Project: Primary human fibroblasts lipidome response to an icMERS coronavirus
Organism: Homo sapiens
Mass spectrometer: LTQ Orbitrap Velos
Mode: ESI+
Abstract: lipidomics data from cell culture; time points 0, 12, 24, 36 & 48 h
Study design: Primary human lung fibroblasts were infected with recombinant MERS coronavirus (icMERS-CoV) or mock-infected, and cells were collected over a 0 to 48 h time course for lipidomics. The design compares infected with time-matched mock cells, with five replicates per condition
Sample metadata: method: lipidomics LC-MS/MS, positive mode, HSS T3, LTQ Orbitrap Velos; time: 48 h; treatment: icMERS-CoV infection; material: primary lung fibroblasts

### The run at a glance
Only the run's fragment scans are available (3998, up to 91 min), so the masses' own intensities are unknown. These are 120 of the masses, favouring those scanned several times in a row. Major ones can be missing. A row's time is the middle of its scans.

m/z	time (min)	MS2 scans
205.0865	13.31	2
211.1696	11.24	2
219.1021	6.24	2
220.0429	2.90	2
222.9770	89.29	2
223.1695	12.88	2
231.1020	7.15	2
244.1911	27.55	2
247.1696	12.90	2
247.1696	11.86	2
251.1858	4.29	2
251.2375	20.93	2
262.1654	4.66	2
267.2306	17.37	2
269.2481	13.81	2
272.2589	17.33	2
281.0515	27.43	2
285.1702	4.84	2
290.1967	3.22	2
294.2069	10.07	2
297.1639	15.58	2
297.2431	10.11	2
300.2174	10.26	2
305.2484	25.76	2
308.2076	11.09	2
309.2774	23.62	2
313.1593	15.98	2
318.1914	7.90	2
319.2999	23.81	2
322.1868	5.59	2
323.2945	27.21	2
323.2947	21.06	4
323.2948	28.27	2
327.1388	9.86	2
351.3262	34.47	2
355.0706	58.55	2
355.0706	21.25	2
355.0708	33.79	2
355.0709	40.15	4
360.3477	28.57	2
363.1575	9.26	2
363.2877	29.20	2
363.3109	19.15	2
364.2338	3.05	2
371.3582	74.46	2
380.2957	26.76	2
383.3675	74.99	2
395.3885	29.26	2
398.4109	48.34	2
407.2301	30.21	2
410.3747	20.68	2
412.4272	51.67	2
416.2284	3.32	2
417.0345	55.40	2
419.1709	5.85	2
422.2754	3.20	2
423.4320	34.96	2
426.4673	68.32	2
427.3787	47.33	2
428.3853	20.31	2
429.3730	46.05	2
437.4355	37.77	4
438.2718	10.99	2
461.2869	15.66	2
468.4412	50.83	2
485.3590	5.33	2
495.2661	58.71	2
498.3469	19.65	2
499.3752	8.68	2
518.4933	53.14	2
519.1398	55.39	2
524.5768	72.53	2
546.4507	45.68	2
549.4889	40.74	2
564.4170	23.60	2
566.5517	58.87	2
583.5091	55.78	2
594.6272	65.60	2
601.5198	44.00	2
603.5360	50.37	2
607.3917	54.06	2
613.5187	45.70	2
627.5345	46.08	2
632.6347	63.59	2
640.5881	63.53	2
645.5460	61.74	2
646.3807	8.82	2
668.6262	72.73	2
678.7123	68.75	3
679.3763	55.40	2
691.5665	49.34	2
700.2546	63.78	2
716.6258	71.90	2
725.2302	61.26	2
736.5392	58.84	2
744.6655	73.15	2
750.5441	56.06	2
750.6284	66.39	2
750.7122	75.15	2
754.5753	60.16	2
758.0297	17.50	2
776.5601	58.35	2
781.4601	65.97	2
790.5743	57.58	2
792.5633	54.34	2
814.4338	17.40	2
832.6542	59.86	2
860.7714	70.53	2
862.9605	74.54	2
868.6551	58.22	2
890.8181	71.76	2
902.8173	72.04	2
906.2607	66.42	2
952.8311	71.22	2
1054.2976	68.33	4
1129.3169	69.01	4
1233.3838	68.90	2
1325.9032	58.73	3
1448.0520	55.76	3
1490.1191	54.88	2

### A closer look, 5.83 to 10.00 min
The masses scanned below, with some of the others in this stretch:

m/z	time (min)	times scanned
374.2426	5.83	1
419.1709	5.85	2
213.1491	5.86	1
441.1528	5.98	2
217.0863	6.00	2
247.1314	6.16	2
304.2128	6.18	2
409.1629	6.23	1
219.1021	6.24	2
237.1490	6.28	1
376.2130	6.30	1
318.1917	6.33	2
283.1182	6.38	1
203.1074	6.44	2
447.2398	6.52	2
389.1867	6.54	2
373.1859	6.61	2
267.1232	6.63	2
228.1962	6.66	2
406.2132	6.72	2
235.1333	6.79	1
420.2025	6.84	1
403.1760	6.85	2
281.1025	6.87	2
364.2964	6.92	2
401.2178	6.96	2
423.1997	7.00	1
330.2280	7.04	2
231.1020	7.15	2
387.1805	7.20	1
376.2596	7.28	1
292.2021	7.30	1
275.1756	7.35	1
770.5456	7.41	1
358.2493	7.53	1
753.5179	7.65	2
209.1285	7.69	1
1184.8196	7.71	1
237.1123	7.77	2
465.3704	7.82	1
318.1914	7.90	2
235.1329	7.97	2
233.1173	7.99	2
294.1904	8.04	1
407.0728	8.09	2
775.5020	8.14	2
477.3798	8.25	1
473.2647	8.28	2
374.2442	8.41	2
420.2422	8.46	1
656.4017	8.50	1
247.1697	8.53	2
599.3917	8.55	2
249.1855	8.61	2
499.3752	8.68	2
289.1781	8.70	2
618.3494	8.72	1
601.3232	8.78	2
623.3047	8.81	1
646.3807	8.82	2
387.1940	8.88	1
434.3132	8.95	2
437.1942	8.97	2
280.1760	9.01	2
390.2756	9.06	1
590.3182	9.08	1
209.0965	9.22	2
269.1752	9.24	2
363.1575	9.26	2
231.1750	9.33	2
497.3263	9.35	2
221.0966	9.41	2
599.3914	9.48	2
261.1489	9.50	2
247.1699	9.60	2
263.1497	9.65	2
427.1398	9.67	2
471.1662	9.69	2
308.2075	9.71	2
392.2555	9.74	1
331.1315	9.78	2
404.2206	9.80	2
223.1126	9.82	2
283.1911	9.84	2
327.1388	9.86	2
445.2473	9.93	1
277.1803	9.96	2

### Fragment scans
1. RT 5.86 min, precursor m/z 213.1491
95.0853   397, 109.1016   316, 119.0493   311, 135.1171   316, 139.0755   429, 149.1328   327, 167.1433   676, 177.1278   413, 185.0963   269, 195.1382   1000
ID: Composition C12H21O3+; not identified further.

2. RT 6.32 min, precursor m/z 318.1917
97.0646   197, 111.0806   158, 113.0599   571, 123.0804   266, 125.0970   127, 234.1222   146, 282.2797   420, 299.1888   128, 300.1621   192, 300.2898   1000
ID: Best ion formula, uncertain: C15H28NO6+. This spectrum alone may not be enough to confirm it.

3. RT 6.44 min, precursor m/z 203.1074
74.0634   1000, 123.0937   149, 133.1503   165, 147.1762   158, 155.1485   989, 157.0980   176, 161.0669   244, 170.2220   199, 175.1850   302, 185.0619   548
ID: Unassigned.

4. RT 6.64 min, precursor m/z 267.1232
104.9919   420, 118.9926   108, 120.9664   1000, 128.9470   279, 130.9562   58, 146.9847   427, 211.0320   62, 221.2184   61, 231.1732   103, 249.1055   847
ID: Best ion formula, uncertain: C14H19O5+. Another ion of the same compound would help confirm this. Some main peaks are unassigned, so the spectrum may be mixed.

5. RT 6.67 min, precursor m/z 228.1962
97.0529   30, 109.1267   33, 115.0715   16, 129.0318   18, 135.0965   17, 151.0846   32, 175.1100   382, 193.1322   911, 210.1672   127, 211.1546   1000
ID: Best ion formula, uncertain: C13H26NO2+. A better scan would help confirm this. Some main peaks are unassigned, so the spectrum may be mixed.

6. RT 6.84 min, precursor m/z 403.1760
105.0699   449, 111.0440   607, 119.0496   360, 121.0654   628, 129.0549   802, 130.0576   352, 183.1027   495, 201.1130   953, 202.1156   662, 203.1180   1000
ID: Best ion formula, uncertain: C22H27O7+. A better scan would help confirm this.

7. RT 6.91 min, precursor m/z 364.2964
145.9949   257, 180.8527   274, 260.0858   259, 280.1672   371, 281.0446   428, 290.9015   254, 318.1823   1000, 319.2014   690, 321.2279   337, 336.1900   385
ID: Best ion formula, uncertain: C21H38N3O2+. A better scan would help confirm this.

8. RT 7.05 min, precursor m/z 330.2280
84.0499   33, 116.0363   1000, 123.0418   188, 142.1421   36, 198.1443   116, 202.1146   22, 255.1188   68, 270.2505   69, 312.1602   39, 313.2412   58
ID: Composition C17H32NO5+; not identified further. A better scan would help confirm this. Some main peaks are unassigned, so the spectrum may be mixed.

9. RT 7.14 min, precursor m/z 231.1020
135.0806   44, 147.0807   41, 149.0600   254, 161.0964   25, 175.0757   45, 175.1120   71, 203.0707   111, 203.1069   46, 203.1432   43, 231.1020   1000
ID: Composition C14H15O3+; not identified further.

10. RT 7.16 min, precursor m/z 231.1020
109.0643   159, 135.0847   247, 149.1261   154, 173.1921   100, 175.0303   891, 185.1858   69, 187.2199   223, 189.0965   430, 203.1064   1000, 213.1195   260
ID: Best ion formula, uncertain: C14H15O3+. Some main peaks are unassigned, so the spectrum may be mixed.

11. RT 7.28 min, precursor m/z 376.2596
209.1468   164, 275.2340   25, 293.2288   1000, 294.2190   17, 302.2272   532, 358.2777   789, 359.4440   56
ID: Best ion formula, uncertain: C21H34N3O3+. Another ion of the same compound would help confirm this.

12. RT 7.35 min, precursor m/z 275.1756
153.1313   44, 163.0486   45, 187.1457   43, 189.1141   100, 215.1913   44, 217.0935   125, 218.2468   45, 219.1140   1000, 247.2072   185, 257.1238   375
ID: Best ion formula, uncertain: C16H23N2O2+.

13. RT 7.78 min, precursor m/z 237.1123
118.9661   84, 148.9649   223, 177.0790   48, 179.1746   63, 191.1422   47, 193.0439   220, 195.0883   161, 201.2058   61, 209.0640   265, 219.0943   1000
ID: Composition C13H17O4+; not identified further. A better scan would help confirm this. Some main peaks are unassigned, so the spectrum may be mixed.

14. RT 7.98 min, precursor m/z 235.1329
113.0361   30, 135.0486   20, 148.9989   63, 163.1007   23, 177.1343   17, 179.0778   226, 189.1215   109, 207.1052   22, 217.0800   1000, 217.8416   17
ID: Best ion formula, uncertain: C14H19O3+. Some main peaks are unassigned, so the spectrum may be mixed.

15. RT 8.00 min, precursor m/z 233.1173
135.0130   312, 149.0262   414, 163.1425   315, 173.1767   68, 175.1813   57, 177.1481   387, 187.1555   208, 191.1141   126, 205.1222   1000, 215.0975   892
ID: Best ion formula, uncertain: C14H17O3+. Some main peaks are unassigned, so the spectrum may be mixed.

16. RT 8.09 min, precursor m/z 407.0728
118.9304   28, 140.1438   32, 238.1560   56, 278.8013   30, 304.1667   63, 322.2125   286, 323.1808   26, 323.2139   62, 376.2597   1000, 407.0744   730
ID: Best ion formula, uncertain: C20H16NaO8+. Another ion of the same compound would help confirm this. Some main peaks are unassigned, so the spectrum may be mixed.

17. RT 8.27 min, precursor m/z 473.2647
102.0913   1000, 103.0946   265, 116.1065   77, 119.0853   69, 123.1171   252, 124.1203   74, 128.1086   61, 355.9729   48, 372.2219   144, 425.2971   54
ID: Small ions: 123.1171 C9H15+, 119.0853 C9H11+, 102.0913 C5H12NO+.

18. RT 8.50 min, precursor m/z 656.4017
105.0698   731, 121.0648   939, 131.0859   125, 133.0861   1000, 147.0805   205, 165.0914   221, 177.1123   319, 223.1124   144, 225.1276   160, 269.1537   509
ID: Ion C34H58NO11+, likely [M+NH4]+ of C34H54O11; structure open.
Ranked candidates for C34H54O11 [M+NH4]+:
  CC(c1ccccc1)c1ccc(OCCOCCOCCOCCOCCOCCOCCOCCOCCOCCO)cc1 (in silico): 0.08
  CC(c1ccccc1)c1ccccc1OCCOCCOCCOCCOCCOCCOCCOCCOCCOCCO (in silico): 0.03
  something else: 0.89

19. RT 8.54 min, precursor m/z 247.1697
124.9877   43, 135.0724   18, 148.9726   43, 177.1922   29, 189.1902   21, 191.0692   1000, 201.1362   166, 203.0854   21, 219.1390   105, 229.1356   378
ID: Composition C16H23O2+; not identified further. A better scan would help confirm this. Some main peaks are unassigned, so the spectrum may be mixed.

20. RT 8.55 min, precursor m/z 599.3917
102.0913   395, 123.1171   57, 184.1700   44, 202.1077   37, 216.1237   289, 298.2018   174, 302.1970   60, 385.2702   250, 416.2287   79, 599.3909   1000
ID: Ranked ion formulas (unconfirmed): C31H55N2O9+ 0.46. Small ions: 123.1171 C9H15+, 102.0913 C5H12NO+.

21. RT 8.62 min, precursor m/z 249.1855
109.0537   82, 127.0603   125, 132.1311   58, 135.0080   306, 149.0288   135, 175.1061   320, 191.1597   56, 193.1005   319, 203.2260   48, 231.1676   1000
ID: Composition C16H25O2+; not identified further. A better scan would help confirm this. Some main peaks are unassigned, so the spectrum may be mixed.

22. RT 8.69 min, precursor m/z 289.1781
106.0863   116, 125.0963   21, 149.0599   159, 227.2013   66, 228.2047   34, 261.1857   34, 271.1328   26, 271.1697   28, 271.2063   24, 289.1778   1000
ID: Small ions: 125.0963 C8H13O+.

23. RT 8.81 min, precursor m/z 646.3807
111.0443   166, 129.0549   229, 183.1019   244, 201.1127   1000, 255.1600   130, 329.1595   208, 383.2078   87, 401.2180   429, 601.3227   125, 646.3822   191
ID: Best ion formula, uncertain: C32H56NO12+.
Ranked candidates for C32H52O12 [M+NH4]+:
  O=C1CCCCCCC(=O)OCCCCOC(=O)CCCCC(=O)OCCCCOC(=O)CCCCC(=O)OCCCCO1 (in silico): 0.10
  something else: 0.90

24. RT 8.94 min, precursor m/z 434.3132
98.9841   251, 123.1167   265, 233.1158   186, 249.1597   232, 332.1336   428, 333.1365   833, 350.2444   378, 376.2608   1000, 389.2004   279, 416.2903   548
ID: Best ion formula, uncertain: C23H40N5O3+. Another ion of the same compound would help confirm this.

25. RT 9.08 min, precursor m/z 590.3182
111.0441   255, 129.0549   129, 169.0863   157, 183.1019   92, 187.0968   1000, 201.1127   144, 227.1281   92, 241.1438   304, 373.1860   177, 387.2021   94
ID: Ion C28H48NO12+, likely [M+NH4]+ of C28H44O12; structure open.

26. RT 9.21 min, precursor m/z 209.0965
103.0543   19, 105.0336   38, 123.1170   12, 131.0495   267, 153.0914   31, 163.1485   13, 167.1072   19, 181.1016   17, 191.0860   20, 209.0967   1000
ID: Ion C15H13O+, likely [M+H]+ of C15H12O; structure open. Likely class: Linear 1,3-diarylpropanoids.
Ranked candidates for C15H12O [M+H]+:
  Chalcone, O=C(C=Cc1ccccc1)c1ccccc1: 0.48
  something else: 0.52

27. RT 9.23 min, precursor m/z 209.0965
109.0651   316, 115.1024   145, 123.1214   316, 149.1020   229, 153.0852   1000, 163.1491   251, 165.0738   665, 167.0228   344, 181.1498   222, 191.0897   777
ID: Composition C15H13O+; not identified further. A better scan would help confirm this. Some main peaks are unassigned, so the spectrum may be mixed.

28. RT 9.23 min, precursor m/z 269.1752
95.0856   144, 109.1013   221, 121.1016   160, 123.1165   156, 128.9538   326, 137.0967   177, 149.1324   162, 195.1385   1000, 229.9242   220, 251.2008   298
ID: Ion C15H25O4+, likely [M+H]+ of C15H24O4; structure open.

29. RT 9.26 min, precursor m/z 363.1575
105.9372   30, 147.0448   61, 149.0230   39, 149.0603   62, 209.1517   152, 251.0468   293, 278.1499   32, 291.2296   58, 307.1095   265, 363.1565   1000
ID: Best ion formula, uncertain: C21H24NaO4+. Another ion of the same compound would help confirm this.

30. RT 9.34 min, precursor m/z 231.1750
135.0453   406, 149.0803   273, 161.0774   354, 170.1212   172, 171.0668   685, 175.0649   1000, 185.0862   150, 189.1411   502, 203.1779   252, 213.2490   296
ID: Composition C16H23O+; not identified further. A better scan would help confirm this. Some main peaks are unassigned, so the spectrum may be mixed.

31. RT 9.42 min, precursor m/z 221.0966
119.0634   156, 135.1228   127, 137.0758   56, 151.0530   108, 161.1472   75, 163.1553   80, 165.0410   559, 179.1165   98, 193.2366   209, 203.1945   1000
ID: Composition C16H13O+; not identified further. A better scan would help confirm this. Some main peaks are unassigned, so the spectrum may be mixed.

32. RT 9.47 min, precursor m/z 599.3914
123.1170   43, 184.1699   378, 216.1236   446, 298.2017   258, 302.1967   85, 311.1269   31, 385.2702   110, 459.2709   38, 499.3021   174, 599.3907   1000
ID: Ranked ion formulas (unconfirmed): C31H55N2O9+ 0.53. Small ions: 123.1170 C9H15+.

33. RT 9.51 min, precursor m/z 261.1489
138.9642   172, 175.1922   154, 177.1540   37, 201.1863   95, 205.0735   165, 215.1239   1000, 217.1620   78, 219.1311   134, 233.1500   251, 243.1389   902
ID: Best ion formula, uncertain: C16H21O3+. Some main peaks are unassigned, so the spectrum may be mixed.

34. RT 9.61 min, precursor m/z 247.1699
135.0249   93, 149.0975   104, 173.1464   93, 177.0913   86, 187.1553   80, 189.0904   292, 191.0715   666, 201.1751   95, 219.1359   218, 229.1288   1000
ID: Composition C16H23O2+; not identified further. A better scan would help confirm this. Some main peaks are unassigned, so the spectrum may be mixed.

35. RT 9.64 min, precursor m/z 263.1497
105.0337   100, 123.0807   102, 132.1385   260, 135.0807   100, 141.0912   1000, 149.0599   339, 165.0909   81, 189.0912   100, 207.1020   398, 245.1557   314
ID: Ion C12H23O6+, likely [M+H]+ of C12H22O6; structure open. Another ion of the same compound would help confirm this.

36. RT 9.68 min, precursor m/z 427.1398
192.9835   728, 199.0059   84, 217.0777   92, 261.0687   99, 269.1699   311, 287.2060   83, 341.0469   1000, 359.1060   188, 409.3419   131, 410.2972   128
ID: Best ion formula, uncertain: C23H23O8+. A better scan would help confirm this. Some main peaks are unassigned, so the spectrum may be mixed.

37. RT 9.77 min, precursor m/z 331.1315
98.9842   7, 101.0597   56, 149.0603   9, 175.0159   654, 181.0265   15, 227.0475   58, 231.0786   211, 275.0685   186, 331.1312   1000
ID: Best ion formula, uncertain: C15H24O6P+.
Ranked candidates for C15H23O6P [M+H]+:
  CCCCOP(=O)(OCC1(CO)COC1)Oc1ccccc1 (in silico): 0.15
  something else: 0.85

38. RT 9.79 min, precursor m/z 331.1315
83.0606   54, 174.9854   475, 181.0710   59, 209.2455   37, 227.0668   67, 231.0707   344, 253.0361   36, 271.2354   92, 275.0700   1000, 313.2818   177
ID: Mass differences fit C4H8 to 275.0700. Small ions: 83.0606 C4H7N2+.

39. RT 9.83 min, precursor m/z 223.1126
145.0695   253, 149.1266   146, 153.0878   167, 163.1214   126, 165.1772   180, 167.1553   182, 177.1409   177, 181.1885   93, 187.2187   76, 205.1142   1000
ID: Composition C16H15O+; not identified further. A better scan would help confirm this. Some main peaks are unassigned, so the spectrum may be mixed.

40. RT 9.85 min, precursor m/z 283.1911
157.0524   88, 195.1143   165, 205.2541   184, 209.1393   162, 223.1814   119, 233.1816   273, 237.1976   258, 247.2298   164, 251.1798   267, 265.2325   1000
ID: Best ion formula, uncertain: C16H27O4+. A better scan would help confirm this. Some main peaks are unassigned, so the spectrum may be mixed.

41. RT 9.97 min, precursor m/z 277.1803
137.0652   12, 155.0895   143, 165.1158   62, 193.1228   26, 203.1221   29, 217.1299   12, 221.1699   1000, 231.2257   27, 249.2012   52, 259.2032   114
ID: Composition C17H25O3+; not identified further. A better scan would help confirm this. Some main peaks are unassigned, so the spectrum may be mixed.

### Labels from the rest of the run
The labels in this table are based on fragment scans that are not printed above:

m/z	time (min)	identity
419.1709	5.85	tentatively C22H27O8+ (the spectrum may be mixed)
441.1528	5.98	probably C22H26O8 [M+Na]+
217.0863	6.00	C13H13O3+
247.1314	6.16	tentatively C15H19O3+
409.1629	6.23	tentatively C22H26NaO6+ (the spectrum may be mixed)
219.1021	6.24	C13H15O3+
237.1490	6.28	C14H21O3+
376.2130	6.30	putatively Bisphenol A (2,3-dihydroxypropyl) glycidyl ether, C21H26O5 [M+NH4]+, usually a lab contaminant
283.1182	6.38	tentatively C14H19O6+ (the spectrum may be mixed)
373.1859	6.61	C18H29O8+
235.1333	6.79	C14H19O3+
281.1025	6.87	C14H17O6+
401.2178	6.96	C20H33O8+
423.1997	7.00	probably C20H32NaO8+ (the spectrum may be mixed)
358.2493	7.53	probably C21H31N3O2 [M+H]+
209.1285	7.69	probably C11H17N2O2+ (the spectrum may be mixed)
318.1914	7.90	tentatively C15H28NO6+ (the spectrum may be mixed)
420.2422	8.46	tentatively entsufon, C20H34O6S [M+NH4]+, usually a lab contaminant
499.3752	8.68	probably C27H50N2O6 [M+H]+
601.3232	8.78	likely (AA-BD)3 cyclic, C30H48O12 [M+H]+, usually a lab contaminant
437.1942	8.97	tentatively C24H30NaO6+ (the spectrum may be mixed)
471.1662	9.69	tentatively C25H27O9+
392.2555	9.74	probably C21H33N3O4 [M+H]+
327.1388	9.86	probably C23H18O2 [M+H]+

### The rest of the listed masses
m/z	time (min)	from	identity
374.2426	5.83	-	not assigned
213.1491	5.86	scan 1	C12H21O3+
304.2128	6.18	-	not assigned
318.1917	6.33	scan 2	tentatively C15H28NO6+
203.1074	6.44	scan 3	not assigned
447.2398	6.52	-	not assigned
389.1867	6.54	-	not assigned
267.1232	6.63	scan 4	tentatively C14H19O5+ (the spectrum may be mixed)
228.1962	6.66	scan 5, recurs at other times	tentatively C13H26NO2+ (the spectrum may be mixed) (perhaps background, or a peak's tail)
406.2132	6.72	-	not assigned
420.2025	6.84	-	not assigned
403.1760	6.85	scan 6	tentatively C22H27O7+
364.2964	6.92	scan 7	tentatively C21H38N3O2+
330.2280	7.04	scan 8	probably C17H32NO5+ (the spectrum may be mixed)
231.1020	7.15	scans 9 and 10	C14H15O3+
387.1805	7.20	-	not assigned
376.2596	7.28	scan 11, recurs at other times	tentatively C21H34N3O3+ (perhaps background, or a peak's tail)
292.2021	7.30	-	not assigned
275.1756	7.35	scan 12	tentatively C16H23N2O2+
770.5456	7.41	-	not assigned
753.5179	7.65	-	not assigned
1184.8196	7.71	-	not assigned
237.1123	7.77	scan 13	probably C13H17O4+ (the spectrum may be mixed)
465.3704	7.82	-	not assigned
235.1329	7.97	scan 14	tentatively C14H19O3+ (the spectrum may be mixed)
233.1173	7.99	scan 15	tentatively C14H17O3+ (the spectrum may be mixed)
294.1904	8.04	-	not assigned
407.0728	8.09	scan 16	tentatively C20H16NaO8+ (the spectrum may be mixed)
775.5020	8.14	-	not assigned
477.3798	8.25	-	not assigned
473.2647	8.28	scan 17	not assigned
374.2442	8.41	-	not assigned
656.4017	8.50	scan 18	probably C34H54O11 [M+NH4]+
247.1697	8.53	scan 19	probably C16H23O2+ (the spectrum may be mixed)
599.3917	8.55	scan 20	not assigned
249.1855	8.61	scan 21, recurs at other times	probably C16H25O2+ (the spectrum may be mixed) (perhaps background, or a peak's tail)
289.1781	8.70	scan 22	not assigned
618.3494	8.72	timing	probably [M+NH4]+ of the molecule that gives 601.3232 (likely (AA-BD)3 cyclic), usually a lab contaminant
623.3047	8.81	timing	probably [M+Na]+ of the molecule that gives 601.3232 (likely (AA-BD)3 cyclic), usually a lab contaminant
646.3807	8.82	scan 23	tentatively C32H56NO12+
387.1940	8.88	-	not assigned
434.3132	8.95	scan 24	tentatively C23H40N5O3+
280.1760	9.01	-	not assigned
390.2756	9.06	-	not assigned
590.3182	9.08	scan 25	probably C28H44O12 [M+NH4]+
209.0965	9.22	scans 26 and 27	probably C15H12O [M+H]+
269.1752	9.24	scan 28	probably C15H24O4 [M+H]+
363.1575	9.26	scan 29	tentatively C21H24NaO4+
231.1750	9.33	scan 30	probably C16H23O+ (the spectrum may be mixed)
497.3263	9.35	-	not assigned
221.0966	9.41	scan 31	probably C16H13O+ (the spectrum may be mixed)
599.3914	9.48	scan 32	not assigned
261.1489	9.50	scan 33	tentatively C16H21O3+ (the spectrum may be mixed)
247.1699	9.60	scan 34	probably C16H23O2+ (the spectrum may be mixed)
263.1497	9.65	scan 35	probably C12H22O6 [M+H]+
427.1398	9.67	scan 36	tentatively C23H23O8+ (the spectrum may be mixed)
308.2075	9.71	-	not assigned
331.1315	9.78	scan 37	tentatively C15H24O6P+
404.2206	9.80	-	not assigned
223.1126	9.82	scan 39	probably C16H15O+ (the spectrum may be mixed)
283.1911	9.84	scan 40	tentatively C16H27O4+ (the spectrum may be mixed)
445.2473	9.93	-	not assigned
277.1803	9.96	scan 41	probably C17H25O3+ (the spectrum may be mixed)

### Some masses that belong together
- At 8.78 min, 3 masses probably come from one molecule, likely (AA-BD)3 cyclic (C30H48O12), usually a lab contaminant: 601.3232 [M+H]+, 623.3047 [M+Na]+ and 618.3494 [M+NH4]+.